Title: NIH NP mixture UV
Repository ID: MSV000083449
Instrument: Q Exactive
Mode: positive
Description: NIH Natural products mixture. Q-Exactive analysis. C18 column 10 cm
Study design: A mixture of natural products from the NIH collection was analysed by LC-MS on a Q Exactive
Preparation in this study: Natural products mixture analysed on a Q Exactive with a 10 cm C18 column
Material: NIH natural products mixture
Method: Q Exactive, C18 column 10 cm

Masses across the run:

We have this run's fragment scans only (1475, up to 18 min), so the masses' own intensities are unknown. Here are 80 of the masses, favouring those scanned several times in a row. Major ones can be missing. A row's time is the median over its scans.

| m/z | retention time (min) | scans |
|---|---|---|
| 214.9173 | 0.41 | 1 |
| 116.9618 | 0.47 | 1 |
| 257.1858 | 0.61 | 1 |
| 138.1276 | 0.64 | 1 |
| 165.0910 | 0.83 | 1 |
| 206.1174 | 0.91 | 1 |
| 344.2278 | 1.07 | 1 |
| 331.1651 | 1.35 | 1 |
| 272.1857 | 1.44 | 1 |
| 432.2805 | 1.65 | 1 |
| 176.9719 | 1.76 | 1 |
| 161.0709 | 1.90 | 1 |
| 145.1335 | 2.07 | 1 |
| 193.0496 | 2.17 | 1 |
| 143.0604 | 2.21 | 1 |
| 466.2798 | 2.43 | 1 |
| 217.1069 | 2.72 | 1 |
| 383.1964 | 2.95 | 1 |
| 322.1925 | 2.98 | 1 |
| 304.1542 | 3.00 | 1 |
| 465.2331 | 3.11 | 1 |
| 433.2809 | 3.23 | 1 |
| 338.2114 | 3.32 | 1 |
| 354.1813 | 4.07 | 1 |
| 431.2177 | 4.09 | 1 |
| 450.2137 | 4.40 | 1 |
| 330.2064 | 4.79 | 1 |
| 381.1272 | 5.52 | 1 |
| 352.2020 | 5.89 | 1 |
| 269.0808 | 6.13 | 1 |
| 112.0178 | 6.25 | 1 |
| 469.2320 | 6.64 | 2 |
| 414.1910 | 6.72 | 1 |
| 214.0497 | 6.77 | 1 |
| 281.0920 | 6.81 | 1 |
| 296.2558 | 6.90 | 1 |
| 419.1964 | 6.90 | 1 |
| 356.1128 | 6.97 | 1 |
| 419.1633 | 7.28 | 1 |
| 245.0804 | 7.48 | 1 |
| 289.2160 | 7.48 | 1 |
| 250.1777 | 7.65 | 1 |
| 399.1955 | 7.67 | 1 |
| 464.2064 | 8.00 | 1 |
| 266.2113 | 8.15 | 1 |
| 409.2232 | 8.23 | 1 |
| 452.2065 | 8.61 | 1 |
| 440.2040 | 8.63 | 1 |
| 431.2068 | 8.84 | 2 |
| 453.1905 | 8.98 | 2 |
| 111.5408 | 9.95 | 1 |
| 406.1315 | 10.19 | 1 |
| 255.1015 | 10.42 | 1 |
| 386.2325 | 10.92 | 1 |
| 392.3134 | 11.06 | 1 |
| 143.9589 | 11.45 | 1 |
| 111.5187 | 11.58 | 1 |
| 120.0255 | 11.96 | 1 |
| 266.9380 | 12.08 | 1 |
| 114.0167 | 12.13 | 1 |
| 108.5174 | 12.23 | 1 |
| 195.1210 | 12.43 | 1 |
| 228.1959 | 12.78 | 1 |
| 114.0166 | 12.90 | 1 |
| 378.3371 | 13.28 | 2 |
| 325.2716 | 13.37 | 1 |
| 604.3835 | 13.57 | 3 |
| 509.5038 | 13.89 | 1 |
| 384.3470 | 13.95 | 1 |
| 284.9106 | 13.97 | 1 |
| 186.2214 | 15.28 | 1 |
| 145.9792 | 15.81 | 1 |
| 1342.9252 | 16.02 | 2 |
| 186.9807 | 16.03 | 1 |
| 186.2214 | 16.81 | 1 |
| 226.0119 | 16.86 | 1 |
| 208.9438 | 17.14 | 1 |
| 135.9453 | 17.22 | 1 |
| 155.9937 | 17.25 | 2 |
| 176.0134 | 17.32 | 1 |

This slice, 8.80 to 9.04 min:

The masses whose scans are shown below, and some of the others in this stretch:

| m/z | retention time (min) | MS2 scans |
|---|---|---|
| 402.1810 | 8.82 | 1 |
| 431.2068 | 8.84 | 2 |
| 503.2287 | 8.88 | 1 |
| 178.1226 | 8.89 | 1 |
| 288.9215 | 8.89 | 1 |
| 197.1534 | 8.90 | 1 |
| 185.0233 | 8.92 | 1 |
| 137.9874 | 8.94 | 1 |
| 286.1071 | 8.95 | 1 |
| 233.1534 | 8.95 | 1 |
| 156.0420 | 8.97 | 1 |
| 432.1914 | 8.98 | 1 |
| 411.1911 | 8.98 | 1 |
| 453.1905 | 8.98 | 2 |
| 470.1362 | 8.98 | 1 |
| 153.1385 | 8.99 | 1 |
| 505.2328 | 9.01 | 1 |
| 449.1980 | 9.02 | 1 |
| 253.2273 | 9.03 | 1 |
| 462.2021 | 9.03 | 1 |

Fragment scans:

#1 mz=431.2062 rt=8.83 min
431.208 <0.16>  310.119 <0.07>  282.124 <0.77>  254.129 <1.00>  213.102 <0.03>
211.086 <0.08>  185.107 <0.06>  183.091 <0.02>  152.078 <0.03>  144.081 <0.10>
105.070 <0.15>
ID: Level 3: C25H26N4O3 | [M+H]+ | CC(C(=O)NCCc1ccccc1)N1C(=O)N2CCc3c([nH]c4ccccc34)C2(C)C1=O or isomer Ambiguous: CC(NC(=O)C(C)N1C(=O)N2CCc3c([nH]c4ccccc34)C2(C)C1=O)c1ccccc1 fits too. (Organic acids and derivatives / Carboxylic acids and derivatives).
Peak formulas, by exact mass:
  105.070 = C8H9+
  144.081 = C10H10N+
  183.091 = C12H11N2+
  185.107 = C12H13N2+
  211.086 = C13H11N2O+
  213.102 = C13H13N2O+
  254.129 = C15H16N3O+
  282.124 = C16H16N3O2+
  431.208 = C25H27N4O3+ (precursor)

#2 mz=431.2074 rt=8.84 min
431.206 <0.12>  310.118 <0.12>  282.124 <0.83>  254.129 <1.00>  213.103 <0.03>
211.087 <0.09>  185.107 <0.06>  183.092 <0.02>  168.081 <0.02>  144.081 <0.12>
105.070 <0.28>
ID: Level 3: C25H26N4O3 | [M+H]+ | CC(NC(=O)C(C)N1C(=O)N2CCc3c([nH]c4ccccc34)C2(C)C1=O)c1ccccc1 or isomer The isomer CC(C(=O)NCCc1ccccc1)N1C(=O)N2CCc3c([nH]c4ccccc34)C2(C)C1=O fits about as well. Class: Organic acids and derivatives > Carboxylic acids and derivatives.
Peak formulas, by exact mass:
  105.070 = C8H9+
  144.081 = C10H10N+
  168.081 = C12H10N+
  183.092 = C12H11N2+
  185.107 = C12H13N2+
  211.087 = C13H11N2O+
  213.103 = C13H13N2O+
  254.129 = C15H16N3O+
  282.124 = C16H16N3O2+
  431.206 = C25H27N4O3+ (precursor)

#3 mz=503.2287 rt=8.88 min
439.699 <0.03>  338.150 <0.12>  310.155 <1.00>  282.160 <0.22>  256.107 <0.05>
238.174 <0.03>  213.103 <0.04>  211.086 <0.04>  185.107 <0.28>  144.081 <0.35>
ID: Level 3: C28H30N4O5 | [M+H]+ | CC(C)C(C(=O)NC(Cc1ccccc1)C(=O)O)N1C(=O)N2CCc3c([nH]c4ccccc34)C2(C)C1=O or isomer. (Carboxylic acids and derivatives).
Peak formulas, by exact mass:
  144.081 = C10H10N+
  185.107 = C12H13N2+
  211.086 = C13H11N2O+
  213.103 = C13H13N2O+
  282.160 = C17H20N3O+
  310.155 = C18H20N3O2+

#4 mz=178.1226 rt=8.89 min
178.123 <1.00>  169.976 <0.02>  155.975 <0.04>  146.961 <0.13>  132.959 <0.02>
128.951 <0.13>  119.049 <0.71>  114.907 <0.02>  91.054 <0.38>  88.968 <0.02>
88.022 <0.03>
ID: Ion formula C11H16NO+; adduct and structure open. (p = 1.00).
Peak formulas, by exact mass:
  91.054 = C7H7+ loss of C4H9NO
  119.049 = C8H7O+ loss of C3H9N
  178.123 = C11H16NO+ (precursor)

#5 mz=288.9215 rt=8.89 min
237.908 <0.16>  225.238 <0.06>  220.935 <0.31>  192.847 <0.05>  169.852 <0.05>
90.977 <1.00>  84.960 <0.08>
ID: Reads as inorganic or metal-containing ion. (p = 0.80)

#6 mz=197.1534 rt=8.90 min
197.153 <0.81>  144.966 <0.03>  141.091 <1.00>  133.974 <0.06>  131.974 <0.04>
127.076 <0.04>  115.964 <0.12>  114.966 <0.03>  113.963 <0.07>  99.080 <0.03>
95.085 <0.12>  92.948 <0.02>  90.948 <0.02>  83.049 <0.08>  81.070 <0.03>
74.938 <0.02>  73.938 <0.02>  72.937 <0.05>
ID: Likely formula C12H20O2 ([M+H]+, ion C12H21O2+). (p = 0.88).
Candidates for C12H20O2 [M+H]+, with the chance of each:
  2-tert-butyl-5,5-dimethylcyclohexane-1,3-dione, CC1(C)CC(=O)C(C(C)(C)C)C(=O)C1: 44%
  5,5-dimethyl-3-(2-methylpropoxy)cyclohex-2-en-1-one, CC(C)COC1=CC(=O)CC(C)(C)C1: 6%
  other: 50%
Peak formulas, by exact mass:
  83.049 = C5H7O+
  95.085 = C7H11+
  141.091 = C8H13O2+ loss of C4H8
  197.153 = C12H21O2+ (precursor)

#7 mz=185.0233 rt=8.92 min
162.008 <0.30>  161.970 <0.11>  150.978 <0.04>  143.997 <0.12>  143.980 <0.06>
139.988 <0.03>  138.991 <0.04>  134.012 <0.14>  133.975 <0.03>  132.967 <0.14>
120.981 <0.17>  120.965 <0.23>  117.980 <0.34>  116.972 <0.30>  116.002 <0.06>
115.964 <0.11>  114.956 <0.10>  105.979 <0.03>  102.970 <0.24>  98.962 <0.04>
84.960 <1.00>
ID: Reads as inorganic or metal-containing ion. (p = 0.80)

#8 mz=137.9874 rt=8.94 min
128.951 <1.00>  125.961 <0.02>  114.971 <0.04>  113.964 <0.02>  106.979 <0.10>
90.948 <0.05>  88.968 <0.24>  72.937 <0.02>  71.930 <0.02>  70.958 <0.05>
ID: Reads as inorganic or metal-containing ion. (p = 0.80)

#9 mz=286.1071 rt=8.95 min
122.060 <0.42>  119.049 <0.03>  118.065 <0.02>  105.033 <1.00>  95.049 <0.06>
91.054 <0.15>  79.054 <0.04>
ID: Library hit: N-Benzoyl-(2R,3S)-3-phenylisoserine; C16H15NO4; [M+H]+; c1cccc(C(=O)NC(c2ccccc2)C(O)C(=O)O)c1. Class: Benzene and substituted derivatives.
Peak formulas, by exact mass:
  79.054 = C6H7+ (piece *c1ccccc1)
  91.054 = C7H7+ benzyl/tropylium
  95.049 = C6H7O+
  105.033 = C7H5O+ benzoyl
  118.065 = C8H8N+
  119.049 = C8H7O+
  122.060 = C7H8NO+ (piece *NC(=O)c1ccccc1)

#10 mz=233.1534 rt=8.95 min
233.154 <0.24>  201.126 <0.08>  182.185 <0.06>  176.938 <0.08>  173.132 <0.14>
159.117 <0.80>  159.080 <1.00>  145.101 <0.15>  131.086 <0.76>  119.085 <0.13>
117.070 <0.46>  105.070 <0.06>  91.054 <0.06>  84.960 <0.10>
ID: Ion formula C15H21O2+; adduct and structure open. (p = 0.99).
Peak formulas, by exact mass:
  91.054 = C7H7+
  105.070 = C8H9+
  117.070 = C9H9+
  119.085 = C9H11+
  131.086 = C10H11+
  145.101 = C11H13+ loss of C4H8O2
  159.080 = C11H11O+ loss of C4H10O
  159.117 = C12H15+ loss of C3H6O2
  173.132 = C13H17+ loss of C2H4O2
  201.126 = C14H17O+ loss of CH4O
  233.154 = C15H21O2+ (precursor)

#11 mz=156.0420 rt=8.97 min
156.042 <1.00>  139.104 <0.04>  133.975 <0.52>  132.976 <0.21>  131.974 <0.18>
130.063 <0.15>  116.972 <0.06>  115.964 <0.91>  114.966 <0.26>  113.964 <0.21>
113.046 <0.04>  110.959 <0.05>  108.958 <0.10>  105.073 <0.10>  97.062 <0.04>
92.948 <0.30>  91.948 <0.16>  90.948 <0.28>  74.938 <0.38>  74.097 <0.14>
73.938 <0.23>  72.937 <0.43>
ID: Reads as inorganic or metal-containing ion. (p = 0.80)

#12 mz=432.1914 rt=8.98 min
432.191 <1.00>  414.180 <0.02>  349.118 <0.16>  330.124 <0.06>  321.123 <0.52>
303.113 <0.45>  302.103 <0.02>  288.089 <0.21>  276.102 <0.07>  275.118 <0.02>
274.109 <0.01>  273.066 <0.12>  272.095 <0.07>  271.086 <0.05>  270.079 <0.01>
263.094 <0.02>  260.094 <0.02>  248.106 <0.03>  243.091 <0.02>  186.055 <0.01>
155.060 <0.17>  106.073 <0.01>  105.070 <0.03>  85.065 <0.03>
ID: Likely formula C25H25N3O4 ([M+H]+, ion C25H26N3O4+). (p = 1.00). Class: Harmala alkaloids.
Candidates for C25H25N3O4 [M+H]+, with the chance of each:
  COc1ccc(OC)c(-c2nc(C(=O)NCC3CCCO3)cc3c2[nH]c2ccccc23)c1: 22%
  COc1ccc(-c2nc(C(=O)NCC3CCCO3)cc3c2[nH]c2ccccc23)c(OC)c1: 19%
  other: 59%
Peak formulas, by exact mass:
  85.065 = C5H9O+
  105.070 = C8H9+
  155.060 = C10H7N2+
  248.106 = C17H14NO+
  271.086 = C18H11N2O+
  272.095 = C18H12N2O+•
  273.066 = C17H9N2O2+
  275.118 = C18H15N2O+
  276.102 = C18H14NO2+
  288.089 = C18H12N2O2+•
  303.113 = C19H15N2O2+
  321.123 = C19H17N2O3+
  330.124 = C20H16N3O2+
  349.118 = C20H17N2O4+ loss of C5H9N
  432.191 = C25H26N3O4+ (precursor)

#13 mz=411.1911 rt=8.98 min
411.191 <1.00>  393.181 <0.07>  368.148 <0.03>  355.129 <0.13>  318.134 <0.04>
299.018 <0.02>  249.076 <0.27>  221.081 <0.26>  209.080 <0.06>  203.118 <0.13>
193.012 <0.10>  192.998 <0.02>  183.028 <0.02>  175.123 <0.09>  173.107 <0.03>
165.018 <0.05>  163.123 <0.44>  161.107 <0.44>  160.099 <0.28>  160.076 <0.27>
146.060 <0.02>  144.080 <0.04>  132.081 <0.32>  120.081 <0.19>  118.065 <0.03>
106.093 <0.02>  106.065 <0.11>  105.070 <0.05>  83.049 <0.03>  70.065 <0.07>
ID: [M+H]+ of C23H26N2O5; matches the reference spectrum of c12c(O)cc(OCC(=O)N3CCN(c4ccccc4)CC3)cc1OC(C)(C)CC2=O. Class: Organoheterocyclic compounds / Diazinanes.
Peak formulas, by exact mass:
  106.065 = C7H8N+
  118.065 = C8H8N+
  120.081 = C8H10N+
  132.081 = C9H10N+
  144.080 = C10H10N+
  146.060 = C9H8NO+
  160.076 = C10H10NO+
  160.099 = C10H12N2+•
  161.107 = C10H13N2+ (piece *N1CCN(c2ccccc2)CC1)
  163.123 = C10H15N2+ (piece *N1CCN(c2ccccc2)CC1)
  165.018 = C8H5O4+
  173.107 = C11H13N2+
  175.123 = C11H15N2+
  193.012 = C9H5O5+
  203.118 = C12H15N2O+ (piece *CC(=O)N1CCN(c2ccccc2)CC1)
  209.080 = C11H13O4+ (piece *Oc1cc(O)c2c(c1)OC(C)(C)CC2=O)
  221.081 = C12H13O4+ (piece *COc1cc(O)c2c(c1)OC(C)(C)CC2=O)
  249.076 = C13H13O5+ (piece *C(=O)COc1cc(O)c2c(c1)OC(C)(C)CC2=O)
  318.134 = C17H20NO5+ loss of C6H7N
  355.129 = C19H19N2O5+ loss of C4H8
  393.181 = C23H25N2O4+ loss of H2O
  411.191 = C23H27N2O5+ (precursor)

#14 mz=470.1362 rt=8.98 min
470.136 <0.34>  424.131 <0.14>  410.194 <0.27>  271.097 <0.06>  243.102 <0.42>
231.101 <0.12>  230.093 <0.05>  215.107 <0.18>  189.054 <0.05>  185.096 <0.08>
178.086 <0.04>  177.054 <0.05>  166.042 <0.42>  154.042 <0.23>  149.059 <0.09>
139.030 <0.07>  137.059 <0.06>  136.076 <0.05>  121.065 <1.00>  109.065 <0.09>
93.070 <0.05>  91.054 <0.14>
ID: Tentatively Cc1cc(OCC(=O)NC(Cc2ccc(Cl)cc2)C(=O)O)c2c3c(c(=O)oc2c1)CCCC3 (C25H24ClNO6, [M+H]+). (p = 0.50). Class: Carboxylic acids and derivatives.
Candidates for C25H24ClNO6 [M+H]+, with the chance of each:
  Cc1cc(OCC(=O)NC(Cc2ccc(Cl)cc2)C(=O)O)c2c3c(c(=O)oc2c1)CCCC3: 50%
  other: 50%
Peak formulas, by exact mass:
  91.054 = C7H7+
  93.070 = C7H9+
  109.065 = C7H9O+
  121.065 = C8H9O+
  136.076 = C8H10NO+
  137.059 = C8H9O2+
  139.030 = C8H8Cl+
  149.059 = C9H9O2+
  154.042 = C8H9ClN+
  166.042 = C9H9ClN+
  177.054 = C10H9O3+
  178.086 = C10H12NO2+
  185.096 = C13H13O+
  189.054 = C11H9O3+
  215.107 = C14H15O2+
  231.101 = C14H15O3+
  243.102 = C15H15O3+
  271.097 = C16H15O4+
  424.131 = C24H23ClNO4+ loss of CH2O2
  470.136 = C25H25ClNO6+ (precursor)

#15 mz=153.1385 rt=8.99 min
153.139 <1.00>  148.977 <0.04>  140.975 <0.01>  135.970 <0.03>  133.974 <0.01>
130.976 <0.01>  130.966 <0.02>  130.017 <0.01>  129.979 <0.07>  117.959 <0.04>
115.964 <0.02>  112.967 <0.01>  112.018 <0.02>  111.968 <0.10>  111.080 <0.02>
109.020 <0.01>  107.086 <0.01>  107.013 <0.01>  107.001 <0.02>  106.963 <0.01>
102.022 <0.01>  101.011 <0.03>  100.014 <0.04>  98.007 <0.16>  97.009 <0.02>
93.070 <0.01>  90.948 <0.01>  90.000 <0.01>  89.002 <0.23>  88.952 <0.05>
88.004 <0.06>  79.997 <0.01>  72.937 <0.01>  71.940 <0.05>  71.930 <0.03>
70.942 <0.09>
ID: Ion formula probably C9H17N2+. The call may need more than this one scan.

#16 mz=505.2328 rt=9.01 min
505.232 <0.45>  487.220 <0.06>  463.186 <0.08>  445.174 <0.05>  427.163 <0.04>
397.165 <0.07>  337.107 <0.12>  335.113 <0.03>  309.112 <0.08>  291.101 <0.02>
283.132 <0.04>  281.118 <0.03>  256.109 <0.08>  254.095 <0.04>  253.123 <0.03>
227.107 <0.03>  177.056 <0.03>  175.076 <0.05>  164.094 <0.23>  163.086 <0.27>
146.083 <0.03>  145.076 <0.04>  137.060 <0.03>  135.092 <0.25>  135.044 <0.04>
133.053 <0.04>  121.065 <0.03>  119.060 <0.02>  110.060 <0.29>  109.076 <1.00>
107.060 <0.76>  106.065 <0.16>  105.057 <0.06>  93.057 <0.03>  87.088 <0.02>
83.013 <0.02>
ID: Ranked ion formulas (unconfirmed): C29H33N2O6+, score 0.85. Under C29H33N2O6+: assigned product ions: 463.186 C26H27N2O6+, 445.174 C26H25N2O5+, 397.165 C23H25O6+, 337.107 C20H17O5+, 309.112 C19H17O4+, 283.132 C18H19O3+, 175.076 C11H11O2+, 163.086 C9H11N2O+, 135.092 C8H11N2+, 110.060 C6H8NO+, 109.076 C6H9N2+, 107.060 C6H7N2+, 106.065 C7H8N+. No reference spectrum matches.

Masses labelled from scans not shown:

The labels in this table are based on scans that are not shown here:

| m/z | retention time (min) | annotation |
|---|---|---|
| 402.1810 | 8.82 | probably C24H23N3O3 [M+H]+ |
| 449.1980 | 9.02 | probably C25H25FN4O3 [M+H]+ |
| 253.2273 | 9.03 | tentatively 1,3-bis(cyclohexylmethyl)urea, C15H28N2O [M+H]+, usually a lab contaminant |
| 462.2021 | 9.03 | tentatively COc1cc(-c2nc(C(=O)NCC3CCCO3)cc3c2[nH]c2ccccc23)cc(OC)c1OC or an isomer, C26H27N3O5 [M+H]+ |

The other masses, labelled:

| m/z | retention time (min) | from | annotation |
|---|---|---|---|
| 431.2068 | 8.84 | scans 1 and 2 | tentatively CC(C(=O)NCCc1ccccc1)N1C(=O)N2CCc3c([nH]c4ccccc34)C2(C)C1=O or an isomer, C25H26N4O3 [M+H]+ |
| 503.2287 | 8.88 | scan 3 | tentatively CC(C)C(C(=O)NC(Cc1ccccc1)C(=O)O)N1C(=O)N2CCc3c([nH]c4ccccc34)C2(C)C1=O or an isomer, C28H30N4O5 [M+H]+ |
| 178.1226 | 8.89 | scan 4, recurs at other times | C11H16NO+ (perhaps background, or a peak's tail) |
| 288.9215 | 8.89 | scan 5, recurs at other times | probably an inorganic or metal-containing ion (perhaps background, or a peak's tail) |
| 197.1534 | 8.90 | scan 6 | probably C12H20O2 [M+H]+ |
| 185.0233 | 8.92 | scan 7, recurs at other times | probably an inorganic or metal-containing ion (perhaps background, or a peak's tail) |
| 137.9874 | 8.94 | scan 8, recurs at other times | probably an inorganic or metal-containing ion (perhaps background, or a peak's tail) |
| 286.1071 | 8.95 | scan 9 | putatively N-Benzoyl-(2R,3S)-3-phenylisoserine, C16H15NO4 [M+H]+ |
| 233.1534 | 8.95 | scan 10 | C15H21O2+ |
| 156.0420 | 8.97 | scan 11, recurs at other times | probably an inorganic or metal-containing ion (perhaps background, or a peak's tail) |
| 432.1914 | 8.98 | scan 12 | probably C25H25N3O4 [M+H]+ |
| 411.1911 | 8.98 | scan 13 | putatively CC1(C)CC(=O)c2c(O)cc(OCC(=O)N3CCN(c4ccccc4)CC3)cc2O1, C23H26N2O5 [M+H]+ |
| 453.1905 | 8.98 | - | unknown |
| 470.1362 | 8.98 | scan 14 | tentatively Cc1cc(OCC(=O)NC(Cc2ccc(Cl)cc2)C(=O)O)c2c3c(c(=O)oc2c1)CCCC3, C25H24ClNO6 [M+H]+ |
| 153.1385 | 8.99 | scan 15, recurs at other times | tentatively C9H17N2+ (perhaps background, or a peak's tail) |
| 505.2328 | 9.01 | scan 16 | unknown |